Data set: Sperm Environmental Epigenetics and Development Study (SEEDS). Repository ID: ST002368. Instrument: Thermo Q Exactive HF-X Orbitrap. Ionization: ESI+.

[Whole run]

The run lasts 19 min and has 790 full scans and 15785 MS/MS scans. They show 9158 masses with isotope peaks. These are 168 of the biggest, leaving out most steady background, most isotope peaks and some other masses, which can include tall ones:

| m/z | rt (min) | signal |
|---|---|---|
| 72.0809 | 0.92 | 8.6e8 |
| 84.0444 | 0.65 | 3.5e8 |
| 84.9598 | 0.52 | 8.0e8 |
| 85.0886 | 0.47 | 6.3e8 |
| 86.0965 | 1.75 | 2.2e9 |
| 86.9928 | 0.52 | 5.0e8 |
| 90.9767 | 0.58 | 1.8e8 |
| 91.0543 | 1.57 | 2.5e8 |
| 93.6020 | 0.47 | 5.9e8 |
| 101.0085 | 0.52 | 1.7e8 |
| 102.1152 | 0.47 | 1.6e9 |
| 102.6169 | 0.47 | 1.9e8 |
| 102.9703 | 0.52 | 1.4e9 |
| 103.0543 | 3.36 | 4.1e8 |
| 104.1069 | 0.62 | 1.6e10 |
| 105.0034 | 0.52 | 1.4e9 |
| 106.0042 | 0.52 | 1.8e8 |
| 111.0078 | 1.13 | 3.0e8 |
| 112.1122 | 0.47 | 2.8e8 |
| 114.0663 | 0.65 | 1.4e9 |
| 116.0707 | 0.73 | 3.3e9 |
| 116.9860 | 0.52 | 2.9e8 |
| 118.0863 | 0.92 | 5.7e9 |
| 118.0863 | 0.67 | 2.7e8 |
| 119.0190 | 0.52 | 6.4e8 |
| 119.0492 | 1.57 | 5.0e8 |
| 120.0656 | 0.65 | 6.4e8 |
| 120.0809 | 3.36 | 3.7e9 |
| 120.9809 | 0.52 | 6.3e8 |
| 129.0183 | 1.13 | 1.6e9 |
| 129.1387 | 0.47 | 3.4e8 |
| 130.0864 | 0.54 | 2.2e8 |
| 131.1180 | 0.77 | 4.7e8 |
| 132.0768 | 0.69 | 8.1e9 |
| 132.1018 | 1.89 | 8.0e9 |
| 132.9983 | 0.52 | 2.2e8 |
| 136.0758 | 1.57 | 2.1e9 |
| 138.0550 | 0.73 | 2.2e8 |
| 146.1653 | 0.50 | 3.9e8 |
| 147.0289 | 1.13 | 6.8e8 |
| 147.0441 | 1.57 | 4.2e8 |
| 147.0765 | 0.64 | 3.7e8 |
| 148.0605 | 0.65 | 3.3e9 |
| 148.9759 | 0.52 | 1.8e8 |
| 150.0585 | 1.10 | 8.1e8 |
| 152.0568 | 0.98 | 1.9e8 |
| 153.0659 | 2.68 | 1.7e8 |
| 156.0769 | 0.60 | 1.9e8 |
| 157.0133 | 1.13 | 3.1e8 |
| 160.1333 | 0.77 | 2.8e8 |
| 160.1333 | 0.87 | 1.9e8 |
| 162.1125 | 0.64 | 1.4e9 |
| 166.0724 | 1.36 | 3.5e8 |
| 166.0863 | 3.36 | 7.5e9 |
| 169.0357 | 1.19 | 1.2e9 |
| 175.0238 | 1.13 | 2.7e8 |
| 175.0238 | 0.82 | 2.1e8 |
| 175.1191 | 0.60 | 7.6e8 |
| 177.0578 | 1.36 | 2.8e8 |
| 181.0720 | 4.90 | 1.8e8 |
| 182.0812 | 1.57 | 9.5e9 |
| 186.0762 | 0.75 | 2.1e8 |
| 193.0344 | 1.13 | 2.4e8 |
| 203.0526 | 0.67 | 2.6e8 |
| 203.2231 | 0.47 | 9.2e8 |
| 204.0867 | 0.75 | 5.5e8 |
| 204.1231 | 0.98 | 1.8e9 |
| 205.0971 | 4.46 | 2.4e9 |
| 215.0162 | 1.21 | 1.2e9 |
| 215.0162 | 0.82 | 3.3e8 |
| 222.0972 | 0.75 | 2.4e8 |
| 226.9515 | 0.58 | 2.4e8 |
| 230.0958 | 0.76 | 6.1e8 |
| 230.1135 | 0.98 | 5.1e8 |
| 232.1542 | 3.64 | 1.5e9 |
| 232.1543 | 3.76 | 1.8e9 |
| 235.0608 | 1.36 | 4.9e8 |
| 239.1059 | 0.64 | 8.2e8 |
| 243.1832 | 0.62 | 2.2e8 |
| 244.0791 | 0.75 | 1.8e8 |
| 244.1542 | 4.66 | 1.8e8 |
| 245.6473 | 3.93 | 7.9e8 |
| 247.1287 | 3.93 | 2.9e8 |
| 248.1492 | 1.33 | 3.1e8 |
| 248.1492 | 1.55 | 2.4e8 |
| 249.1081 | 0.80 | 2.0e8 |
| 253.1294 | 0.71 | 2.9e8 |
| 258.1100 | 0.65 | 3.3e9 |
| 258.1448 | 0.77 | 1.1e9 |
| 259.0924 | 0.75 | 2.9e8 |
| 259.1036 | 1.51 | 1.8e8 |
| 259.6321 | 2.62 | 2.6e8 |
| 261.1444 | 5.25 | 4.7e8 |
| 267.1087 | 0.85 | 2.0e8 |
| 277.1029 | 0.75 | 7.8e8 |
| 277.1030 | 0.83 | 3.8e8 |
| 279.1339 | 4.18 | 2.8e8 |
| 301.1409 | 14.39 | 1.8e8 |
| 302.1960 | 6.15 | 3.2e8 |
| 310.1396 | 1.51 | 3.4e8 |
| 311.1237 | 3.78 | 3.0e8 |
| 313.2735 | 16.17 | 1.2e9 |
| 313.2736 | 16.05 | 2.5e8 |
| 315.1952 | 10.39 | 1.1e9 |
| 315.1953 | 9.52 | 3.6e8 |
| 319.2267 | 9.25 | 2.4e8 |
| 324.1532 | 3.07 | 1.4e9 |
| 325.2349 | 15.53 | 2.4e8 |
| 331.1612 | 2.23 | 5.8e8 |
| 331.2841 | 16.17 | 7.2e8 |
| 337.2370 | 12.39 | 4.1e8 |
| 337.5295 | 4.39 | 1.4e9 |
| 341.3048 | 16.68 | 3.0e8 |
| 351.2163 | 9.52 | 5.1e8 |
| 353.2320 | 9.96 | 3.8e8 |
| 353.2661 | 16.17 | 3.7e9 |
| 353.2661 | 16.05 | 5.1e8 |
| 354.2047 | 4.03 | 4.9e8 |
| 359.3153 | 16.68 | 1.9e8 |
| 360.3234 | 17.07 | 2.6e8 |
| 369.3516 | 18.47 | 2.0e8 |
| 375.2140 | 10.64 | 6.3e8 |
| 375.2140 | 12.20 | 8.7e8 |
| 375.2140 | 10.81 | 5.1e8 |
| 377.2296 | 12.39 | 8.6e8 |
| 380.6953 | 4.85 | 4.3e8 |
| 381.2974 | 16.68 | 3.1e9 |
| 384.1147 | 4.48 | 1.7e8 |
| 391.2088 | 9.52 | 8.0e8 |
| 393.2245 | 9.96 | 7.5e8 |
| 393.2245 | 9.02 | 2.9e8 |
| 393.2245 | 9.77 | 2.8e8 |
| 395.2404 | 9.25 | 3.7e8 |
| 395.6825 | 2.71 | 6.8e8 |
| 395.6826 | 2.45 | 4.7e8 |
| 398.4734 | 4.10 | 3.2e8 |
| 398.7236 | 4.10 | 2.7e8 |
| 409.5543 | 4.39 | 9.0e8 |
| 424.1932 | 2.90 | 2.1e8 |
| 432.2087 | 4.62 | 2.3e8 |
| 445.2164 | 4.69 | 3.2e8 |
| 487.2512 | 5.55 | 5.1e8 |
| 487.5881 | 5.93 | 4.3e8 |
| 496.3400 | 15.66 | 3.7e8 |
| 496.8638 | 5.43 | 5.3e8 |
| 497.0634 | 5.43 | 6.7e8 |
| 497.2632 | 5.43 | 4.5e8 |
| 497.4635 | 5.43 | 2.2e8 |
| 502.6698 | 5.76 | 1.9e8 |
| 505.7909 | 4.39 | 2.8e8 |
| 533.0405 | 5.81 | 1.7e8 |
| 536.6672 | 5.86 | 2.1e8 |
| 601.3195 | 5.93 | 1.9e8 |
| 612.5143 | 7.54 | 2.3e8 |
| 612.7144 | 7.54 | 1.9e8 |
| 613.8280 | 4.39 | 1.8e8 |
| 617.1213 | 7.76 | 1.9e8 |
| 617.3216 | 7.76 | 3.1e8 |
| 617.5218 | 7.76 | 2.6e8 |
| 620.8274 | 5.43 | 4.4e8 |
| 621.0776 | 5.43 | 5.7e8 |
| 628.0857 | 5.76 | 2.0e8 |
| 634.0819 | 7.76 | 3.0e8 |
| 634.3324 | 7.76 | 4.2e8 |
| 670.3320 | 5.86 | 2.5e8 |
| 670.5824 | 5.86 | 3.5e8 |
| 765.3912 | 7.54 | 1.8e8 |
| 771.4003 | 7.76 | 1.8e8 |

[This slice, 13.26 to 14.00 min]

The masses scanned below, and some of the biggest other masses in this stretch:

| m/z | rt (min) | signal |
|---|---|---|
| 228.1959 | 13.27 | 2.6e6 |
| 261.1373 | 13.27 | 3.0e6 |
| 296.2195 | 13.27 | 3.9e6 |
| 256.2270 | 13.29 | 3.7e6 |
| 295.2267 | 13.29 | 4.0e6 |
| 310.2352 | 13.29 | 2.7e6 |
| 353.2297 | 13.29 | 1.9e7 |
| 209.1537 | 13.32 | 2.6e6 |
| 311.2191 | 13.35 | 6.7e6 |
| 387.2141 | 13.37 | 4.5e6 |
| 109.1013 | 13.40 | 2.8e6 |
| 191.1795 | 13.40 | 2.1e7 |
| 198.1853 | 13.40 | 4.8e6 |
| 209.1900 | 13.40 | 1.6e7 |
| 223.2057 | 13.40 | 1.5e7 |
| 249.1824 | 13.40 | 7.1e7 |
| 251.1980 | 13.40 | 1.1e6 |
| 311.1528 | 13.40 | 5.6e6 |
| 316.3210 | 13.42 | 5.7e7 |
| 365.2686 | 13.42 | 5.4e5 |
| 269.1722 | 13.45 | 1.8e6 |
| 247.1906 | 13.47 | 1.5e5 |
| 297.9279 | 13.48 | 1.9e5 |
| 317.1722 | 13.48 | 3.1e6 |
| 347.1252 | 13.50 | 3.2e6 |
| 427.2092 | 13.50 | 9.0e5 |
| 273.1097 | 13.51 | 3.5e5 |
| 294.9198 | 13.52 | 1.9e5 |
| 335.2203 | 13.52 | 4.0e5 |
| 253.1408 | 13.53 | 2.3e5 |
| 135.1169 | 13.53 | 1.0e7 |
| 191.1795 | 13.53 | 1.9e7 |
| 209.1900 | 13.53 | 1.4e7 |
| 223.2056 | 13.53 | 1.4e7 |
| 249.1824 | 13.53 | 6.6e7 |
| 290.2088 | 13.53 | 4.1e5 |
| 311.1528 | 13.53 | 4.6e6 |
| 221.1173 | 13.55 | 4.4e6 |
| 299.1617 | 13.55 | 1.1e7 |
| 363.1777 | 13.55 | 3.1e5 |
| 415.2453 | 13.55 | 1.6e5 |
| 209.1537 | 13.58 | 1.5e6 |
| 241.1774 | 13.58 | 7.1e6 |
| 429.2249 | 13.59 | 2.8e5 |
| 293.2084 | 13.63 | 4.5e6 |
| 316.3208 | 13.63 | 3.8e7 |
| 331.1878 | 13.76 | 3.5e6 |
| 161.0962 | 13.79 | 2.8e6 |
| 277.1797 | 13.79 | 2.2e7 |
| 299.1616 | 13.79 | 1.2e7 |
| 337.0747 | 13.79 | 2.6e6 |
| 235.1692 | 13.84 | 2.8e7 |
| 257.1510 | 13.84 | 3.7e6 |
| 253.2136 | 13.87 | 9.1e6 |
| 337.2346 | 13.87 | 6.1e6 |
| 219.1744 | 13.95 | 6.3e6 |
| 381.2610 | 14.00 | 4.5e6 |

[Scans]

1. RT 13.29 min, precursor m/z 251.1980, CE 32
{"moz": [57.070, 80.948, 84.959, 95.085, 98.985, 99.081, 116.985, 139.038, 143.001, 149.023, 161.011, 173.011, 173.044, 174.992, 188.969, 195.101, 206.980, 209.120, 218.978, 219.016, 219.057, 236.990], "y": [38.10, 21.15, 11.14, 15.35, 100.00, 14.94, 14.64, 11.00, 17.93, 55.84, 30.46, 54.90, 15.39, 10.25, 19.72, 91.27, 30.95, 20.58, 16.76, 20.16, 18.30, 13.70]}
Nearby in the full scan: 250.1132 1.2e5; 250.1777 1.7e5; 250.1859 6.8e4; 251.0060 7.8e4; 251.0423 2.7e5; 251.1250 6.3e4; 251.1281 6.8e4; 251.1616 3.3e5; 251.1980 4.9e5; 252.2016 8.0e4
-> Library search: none. No formula scored well. By mass alone: 99.081 C6H11O+, 57.070 C4H9+. The spectrum may be mixed.

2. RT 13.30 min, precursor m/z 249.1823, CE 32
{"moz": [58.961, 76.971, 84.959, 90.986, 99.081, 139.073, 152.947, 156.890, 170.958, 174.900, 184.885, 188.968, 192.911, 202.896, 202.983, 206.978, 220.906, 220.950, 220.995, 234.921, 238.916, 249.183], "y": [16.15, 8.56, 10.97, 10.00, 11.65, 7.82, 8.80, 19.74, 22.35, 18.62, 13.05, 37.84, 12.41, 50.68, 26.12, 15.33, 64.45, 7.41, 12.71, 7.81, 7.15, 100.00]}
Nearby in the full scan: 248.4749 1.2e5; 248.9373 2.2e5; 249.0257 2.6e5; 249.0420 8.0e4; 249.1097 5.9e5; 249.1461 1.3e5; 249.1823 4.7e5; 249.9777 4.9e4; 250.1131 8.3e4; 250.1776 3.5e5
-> Reads as inorganic or metal-containing ion. Confidence 0.80. The spectrum may be mixed.

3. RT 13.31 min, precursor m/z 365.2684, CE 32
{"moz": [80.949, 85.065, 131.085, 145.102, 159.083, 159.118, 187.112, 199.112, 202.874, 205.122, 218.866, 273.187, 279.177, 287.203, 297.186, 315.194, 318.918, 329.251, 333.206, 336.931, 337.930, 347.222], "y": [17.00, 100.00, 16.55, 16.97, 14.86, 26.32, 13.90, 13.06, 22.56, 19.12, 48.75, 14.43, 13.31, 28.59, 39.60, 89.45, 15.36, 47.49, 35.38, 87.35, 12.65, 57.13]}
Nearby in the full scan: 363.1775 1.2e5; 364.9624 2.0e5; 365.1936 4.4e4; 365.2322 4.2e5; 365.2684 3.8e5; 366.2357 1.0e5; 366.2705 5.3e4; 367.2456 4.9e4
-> Ion formula probably C22H37O4+. Much of the strong signal is not assigned to this ion. The spectrum may be mixed.

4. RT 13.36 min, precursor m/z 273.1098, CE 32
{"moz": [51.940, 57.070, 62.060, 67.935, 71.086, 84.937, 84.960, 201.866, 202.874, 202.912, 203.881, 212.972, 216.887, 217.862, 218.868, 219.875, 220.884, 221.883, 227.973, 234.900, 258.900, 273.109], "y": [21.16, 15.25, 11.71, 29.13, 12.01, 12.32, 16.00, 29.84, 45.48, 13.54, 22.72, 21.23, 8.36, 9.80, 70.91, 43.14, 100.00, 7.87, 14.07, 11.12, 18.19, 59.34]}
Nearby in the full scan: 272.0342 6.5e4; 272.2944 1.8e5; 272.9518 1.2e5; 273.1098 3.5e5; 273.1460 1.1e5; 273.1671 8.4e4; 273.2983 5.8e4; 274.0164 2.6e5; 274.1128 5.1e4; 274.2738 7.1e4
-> Reads as inorganic or metal-containing ion. Confidence 0.80. The spectrum may be mixed.

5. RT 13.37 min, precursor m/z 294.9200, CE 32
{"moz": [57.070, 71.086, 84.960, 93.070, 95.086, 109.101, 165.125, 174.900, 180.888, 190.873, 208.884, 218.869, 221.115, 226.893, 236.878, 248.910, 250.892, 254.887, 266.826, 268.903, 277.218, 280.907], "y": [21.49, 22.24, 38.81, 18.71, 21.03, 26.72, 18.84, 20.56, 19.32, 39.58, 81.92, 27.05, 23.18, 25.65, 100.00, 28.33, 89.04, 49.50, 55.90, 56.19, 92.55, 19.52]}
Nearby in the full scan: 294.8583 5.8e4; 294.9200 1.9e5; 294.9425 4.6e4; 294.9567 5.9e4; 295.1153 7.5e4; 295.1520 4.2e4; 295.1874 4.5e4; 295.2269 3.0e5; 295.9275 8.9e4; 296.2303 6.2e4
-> Reads as inorganic or metal-containing ion. A better scan would help confirm this. Confidence 0.78. The spectrum may be mixed.

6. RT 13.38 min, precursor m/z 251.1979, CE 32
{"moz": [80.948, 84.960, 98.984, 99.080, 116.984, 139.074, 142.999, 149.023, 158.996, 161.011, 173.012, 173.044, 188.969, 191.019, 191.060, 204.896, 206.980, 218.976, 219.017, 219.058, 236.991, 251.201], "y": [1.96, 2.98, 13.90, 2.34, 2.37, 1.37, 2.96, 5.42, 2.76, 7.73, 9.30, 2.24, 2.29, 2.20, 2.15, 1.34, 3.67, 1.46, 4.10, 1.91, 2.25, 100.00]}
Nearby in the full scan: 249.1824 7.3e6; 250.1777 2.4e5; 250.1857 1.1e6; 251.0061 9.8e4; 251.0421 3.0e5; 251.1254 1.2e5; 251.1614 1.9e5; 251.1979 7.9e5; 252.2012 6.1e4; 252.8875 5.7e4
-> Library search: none. No formula scored well.

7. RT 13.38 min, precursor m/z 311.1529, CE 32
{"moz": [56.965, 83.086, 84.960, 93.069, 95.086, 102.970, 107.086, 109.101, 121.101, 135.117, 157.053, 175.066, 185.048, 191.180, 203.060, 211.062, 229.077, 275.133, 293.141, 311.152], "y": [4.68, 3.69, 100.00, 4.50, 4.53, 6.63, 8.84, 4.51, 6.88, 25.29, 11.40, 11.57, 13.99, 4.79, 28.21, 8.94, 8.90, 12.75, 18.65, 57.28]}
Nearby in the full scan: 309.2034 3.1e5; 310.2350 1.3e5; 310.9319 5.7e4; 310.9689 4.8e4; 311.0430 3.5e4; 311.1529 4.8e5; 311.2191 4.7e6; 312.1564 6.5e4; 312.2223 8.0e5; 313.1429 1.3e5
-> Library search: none. No formula scored well. By mass alone: 135.117 C10H15+, 121.101 C9H13+, 107.086 C8H11+. The spectrum may be mixed.

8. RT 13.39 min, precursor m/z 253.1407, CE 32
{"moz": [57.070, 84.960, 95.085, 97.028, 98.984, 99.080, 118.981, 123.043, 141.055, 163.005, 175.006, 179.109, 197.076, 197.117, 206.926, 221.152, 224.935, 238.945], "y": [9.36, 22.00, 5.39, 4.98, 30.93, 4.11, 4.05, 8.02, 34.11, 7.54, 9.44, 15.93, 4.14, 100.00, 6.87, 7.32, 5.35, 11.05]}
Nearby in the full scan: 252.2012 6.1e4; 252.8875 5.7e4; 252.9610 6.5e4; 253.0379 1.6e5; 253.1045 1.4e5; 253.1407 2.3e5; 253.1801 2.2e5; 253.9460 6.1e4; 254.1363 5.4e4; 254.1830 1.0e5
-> Ion formula probably C12H22NaO4+. This spectrum alone may not be enough to confirm it. Confidence 0.51. The spectrum may be mixed.
Assigned peaks: 57.070 C4H9+ (C8H13NaO4 lost); 95.085 C7H11+ (C5H11NaO4 lost); 97.028 C5H5O2+; 99.080 C6H11O+ (C6H11NaO3 lost); 141.055 C7H9O3+; 197.117 C11H17O3+

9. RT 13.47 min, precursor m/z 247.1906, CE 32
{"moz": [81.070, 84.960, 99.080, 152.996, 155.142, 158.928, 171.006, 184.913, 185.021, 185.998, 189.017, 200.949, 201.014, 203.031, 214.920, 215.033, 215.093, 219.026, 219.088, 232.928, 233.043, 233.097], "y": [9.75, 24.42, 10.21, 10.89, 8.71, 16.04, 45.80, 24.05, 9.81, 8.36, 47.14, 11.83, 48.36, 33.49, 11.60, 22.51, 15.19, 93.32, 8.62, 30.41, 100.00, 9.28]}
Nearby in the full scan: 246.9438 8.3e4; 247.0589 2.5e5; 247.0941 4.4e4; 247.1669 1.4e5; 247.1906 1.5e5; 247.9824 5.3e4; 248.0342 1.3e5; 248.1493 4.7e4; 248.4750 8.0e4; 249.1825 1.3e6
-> Ion formula C13H27O4+; adduct and structure open. Another ion of the same compound would help confirm this. Much of the strong signal is not assigned to this ion. The spectrum may be mixed.

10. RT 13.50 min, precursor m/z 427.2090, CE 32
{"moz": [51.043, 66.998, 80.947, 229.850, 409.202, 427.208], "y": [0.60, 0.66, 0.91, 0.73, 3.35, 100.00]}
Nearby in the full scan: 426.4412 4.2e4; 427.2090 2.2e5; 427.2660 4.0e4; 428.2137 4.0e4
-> Ion formula probably C23H32NaO6+. A better scan would help confirm this.

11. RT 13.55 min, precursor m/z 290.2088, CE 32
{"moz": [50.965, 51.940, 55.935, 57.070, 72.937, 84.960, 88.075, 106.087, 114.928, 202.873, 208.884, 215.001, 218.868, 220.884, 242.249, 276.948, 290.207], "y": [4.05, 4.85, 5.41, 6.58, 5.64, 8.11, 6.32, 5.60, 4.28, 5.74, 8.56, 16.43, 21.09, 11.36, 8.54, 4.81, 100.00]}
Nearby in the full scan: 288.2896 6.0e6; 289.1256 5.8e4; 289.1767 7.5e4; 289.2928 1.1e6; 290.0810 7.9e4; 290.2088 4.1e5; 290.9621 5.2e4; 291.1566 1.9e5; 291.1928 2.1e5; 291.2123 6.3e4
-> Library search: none. No formula scored well. By mass alone: 106.087 C4H12NO2+, 88.075 C4H10NO+, 57.070 C4H9+.

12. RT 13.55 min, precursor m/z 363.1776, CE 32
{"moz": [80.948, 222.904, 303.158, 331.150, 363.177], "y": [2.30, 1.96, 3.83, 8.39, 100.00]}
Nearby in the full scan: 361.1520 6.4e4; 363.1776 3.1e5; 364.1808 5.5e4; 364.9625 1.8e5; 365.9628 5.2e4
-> Ion formula probably C18H28NaO6+.

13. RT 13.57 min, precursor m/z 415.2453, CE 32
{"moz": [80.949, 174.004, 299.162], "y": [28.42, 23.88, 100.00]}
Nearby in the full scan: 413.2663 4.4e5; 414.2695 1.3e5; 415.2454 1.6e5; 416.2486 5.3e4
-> Ion formula probably C23H36NaO5+. Confidence 0.62.
Assigned peaks: 299.162 C17H24NaO3+ (C6H12O2 lost)

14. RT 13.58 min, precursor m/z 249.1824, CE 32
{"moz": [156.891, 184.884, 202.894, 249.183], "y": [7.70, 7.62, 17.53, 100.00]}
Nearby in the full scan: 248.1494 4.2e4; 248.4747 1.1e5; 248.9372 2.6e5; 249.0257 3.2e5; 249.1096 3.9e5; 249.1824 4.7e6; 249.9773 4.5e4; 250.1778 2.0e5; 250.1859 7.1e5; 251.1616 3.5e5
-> Reads as inorganic or metal-containing ion. A better scan would help confirm this. Confidence 0.78.

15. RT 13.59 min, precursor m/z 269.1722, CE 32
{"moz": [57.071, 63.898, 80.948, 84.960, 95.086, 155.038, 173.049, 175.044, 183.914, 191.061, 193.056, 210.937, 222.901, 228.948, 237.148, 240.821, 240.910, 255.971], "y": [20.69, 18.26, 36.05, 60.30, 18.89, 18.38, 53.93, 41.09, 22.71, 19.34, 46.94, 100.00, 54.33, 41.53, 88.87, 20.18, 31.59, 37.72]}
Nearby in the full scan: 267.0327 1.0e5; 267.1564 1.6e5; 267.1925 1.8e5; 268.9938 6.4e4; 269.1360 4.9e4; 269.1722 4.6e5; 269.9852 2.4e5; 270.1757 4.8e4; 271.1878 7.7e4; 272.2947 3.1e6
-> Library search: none. No formula scored well. By mass alone: 57.071 C4H9+.

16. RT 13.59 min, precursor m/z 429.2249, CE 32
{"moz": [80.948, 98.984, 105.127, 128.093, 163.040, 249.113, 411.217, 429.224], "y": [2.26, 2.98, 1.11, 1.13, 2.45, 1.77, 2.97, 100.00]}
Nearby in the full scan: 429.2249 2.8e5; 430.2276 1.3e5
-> Ion formula C23H34NaO6+; adduct and structure open. Another ion of the same compound would help confirm this.

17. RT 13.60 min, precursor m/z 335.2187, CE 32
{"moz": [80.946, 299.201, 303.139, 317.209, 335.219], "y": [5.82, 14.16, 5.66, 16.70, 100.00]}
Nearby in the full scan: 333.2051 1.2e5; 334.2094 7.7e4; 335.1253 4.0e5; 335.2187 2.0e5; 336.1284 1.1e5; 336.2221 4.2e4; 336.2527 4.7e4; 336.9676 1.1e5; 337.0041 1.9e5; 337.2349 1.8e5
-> Ion formula probably C18H32NaO4+. A better scan would help confirm this. The spectrum may be mixed.

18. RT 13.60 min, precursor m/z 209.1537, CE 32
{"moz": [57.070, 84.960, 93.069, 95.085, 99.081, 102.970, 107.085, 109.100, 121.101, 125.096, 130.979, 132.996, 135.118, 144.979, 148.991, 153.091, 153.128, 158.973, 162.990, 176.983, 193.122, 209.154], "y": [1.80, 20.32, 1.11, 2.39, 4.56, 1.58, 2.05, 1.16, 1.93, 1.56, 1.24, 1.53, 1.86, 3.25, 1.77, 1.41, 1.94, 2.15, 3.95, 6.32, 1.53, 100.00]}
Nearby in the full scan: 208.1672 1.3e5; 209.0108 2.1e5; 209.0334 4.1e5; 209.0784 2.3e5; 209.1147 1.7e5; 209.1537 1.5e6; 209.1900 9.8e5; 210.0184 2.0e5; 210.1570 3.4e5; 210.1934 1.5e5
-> Likely formula C13H20O2 ([M+H]+, ion C13H21O2+). The spectrum may be mixed.

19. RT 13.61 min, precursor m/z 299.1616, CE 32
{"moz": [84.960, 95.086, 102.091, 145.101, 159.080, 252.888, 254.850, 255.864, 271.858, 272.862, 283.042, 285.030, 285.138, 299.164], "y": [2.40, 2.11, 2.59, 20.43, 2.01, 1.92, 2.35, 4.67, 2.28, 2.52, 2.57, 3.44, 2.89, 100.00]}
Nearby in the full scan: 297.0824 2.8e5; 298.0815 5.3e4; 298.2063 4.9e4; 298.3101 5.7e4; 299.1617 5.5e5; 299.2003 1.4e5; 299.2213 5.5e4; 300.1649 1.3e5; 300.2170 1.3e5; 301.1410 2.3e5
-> Ion formula probably C19H23O3+.

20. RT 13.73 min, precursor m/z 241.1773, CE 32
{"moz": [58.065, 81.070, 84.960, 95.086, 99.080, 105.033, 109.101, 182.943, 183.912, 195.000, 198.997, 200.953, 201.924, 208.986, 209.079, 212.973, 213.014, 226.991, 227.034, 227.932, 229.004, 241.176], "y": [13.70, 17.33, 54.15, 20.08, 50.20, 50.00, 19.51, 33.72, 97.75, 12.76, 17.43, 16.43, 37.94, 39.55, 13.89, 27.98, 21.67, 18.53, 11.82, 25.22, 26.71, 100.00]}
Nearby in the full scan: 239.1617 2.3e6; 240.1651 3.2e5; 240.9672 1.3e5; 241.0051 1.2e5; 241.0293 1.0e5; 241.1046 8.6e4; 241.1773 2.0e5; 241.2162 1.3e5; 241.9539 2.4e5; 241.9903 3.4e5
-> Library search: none. No formula scored well. The spectrum may be mixed.

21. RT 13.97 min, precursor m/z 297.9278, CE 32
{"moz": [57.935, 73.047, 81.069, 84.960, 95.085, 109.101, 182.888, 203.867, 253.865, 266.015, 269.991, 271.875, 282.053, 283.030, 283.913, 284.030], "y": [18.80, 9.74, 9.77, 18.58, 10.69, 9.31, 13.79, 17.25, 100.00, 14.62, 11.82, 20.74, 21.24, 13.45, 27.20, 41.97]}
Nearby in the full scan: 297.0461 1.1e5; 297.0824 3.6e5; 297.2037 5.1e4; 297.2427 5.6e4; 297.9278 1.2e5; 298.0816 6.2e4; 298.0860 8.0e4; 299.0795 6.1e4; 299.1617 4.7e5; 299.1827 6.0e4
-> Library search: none. No formula scored well. By mass alone: 81.069 C6H9+. The spectrum may be mixed.

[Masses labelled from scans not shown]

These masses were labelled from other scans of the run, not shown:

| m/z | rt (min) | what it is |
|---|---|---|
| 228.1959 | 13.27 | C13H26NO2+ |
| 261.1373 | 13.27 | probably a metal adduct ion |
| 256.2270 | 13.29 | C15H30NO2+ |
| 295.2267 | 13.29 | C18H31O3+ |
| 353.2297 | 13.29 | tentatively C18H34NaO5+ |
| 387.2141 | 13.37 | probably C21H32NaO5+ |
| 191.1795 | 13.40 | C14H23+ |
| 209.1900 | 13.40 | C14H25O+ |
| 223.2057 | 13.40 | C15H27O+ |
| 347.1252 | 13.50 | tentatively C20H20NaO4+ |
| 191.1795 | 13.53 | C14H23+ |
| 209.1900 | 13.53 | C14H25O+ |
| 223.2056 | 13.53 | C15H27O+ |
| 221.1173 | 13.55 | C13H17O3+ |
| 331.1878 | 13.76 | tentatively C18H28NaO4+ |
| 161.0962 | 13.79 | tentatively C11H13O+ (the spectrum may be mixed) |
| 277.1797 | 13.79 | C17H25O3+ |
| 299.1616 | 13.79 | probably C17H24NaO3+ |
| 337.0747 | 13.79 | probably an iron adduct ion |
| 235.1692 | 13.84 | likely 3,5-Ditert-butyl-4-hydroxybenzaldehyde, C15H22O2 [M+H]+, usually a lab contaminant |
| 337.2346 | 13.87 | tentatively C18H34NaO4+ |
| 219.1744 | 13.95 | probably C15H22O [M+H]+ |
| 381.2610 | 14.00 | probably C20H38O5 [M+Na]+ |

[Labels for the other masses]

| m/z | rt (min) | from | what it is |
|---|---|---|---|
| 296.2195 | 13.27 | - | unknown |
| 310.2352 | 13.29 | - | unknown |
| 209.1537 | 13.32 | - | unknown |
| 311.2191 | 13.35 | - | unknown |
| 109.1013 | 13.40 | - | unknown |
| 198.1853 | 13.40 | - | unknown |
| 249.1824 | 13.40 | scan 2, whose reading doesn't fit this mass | unknown |
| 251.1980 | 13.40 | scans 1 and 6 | unknown |
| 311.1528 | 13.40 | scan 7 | unknown |
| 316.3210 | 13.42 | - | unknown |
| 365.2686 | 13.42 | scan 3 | tentatively C22H37O4+ (the spectrum may be mixed) |
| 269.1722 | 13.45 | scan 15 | unknown |
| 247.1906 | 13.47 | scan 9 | probably C13H27O4+ (the spectrum may be mixed) |
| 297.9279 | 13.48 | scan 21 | unknown |
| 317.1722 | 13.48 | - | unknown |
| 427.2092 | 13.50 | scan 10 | tentatively C23H32NaO6+ |
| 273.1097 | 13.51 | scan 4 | probably an inorganic or metal-containing ion |
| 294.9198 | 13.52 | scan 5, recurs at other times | probably an inorganic or metal-containing ion (perhaps background, or a peak's tail) |
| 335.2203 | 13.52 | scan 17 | tentatively C18H32NaO4+ (the spectrum may be mixed) |
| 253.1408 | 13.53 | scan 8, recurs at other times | tentatively C12H22NaO4+ (the spectrum may be mixed) (perhaps background, or a peak's tail) |
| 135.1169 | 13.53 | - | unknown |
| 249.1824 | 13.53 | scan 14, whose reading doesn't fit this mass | unknown |
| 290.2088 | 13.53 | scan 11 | unknown |
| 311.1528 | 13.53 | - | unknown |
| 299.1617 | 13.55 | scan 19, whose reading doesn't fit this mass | unknown |
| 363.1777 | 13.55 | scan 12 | tentatively C18H28NaO6+ |
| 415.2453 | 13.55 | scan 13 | tentatively C23H36NaO5+ |
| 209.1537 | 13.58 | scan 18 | probably C13H20O2 [M+H]+ (the spectrum may be mixed) |
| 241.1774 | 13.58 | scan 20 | unknown |
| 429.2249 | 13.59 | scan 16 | probably C23H34NaO6+ |
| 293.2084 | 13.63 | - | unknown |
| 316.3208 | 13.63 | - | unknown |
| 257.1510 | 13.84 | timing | probably [M+Na]+ of the molecule that gives 235.1692 (likely 3,5-Ditert-butyl-4-hydroxybenzaldehyde), usually a lab contaminant |
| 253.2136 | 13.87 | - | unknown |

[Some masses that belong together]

- At 13.84 min, 2 masses probably come from one molecule, likely 3,5-Ditert-butyl-4-hydroxybenzaldehyde (C15H22O2), usually a lab contaminant: 235.1692 [M+H]+ and 257.1510 [M+Na]+.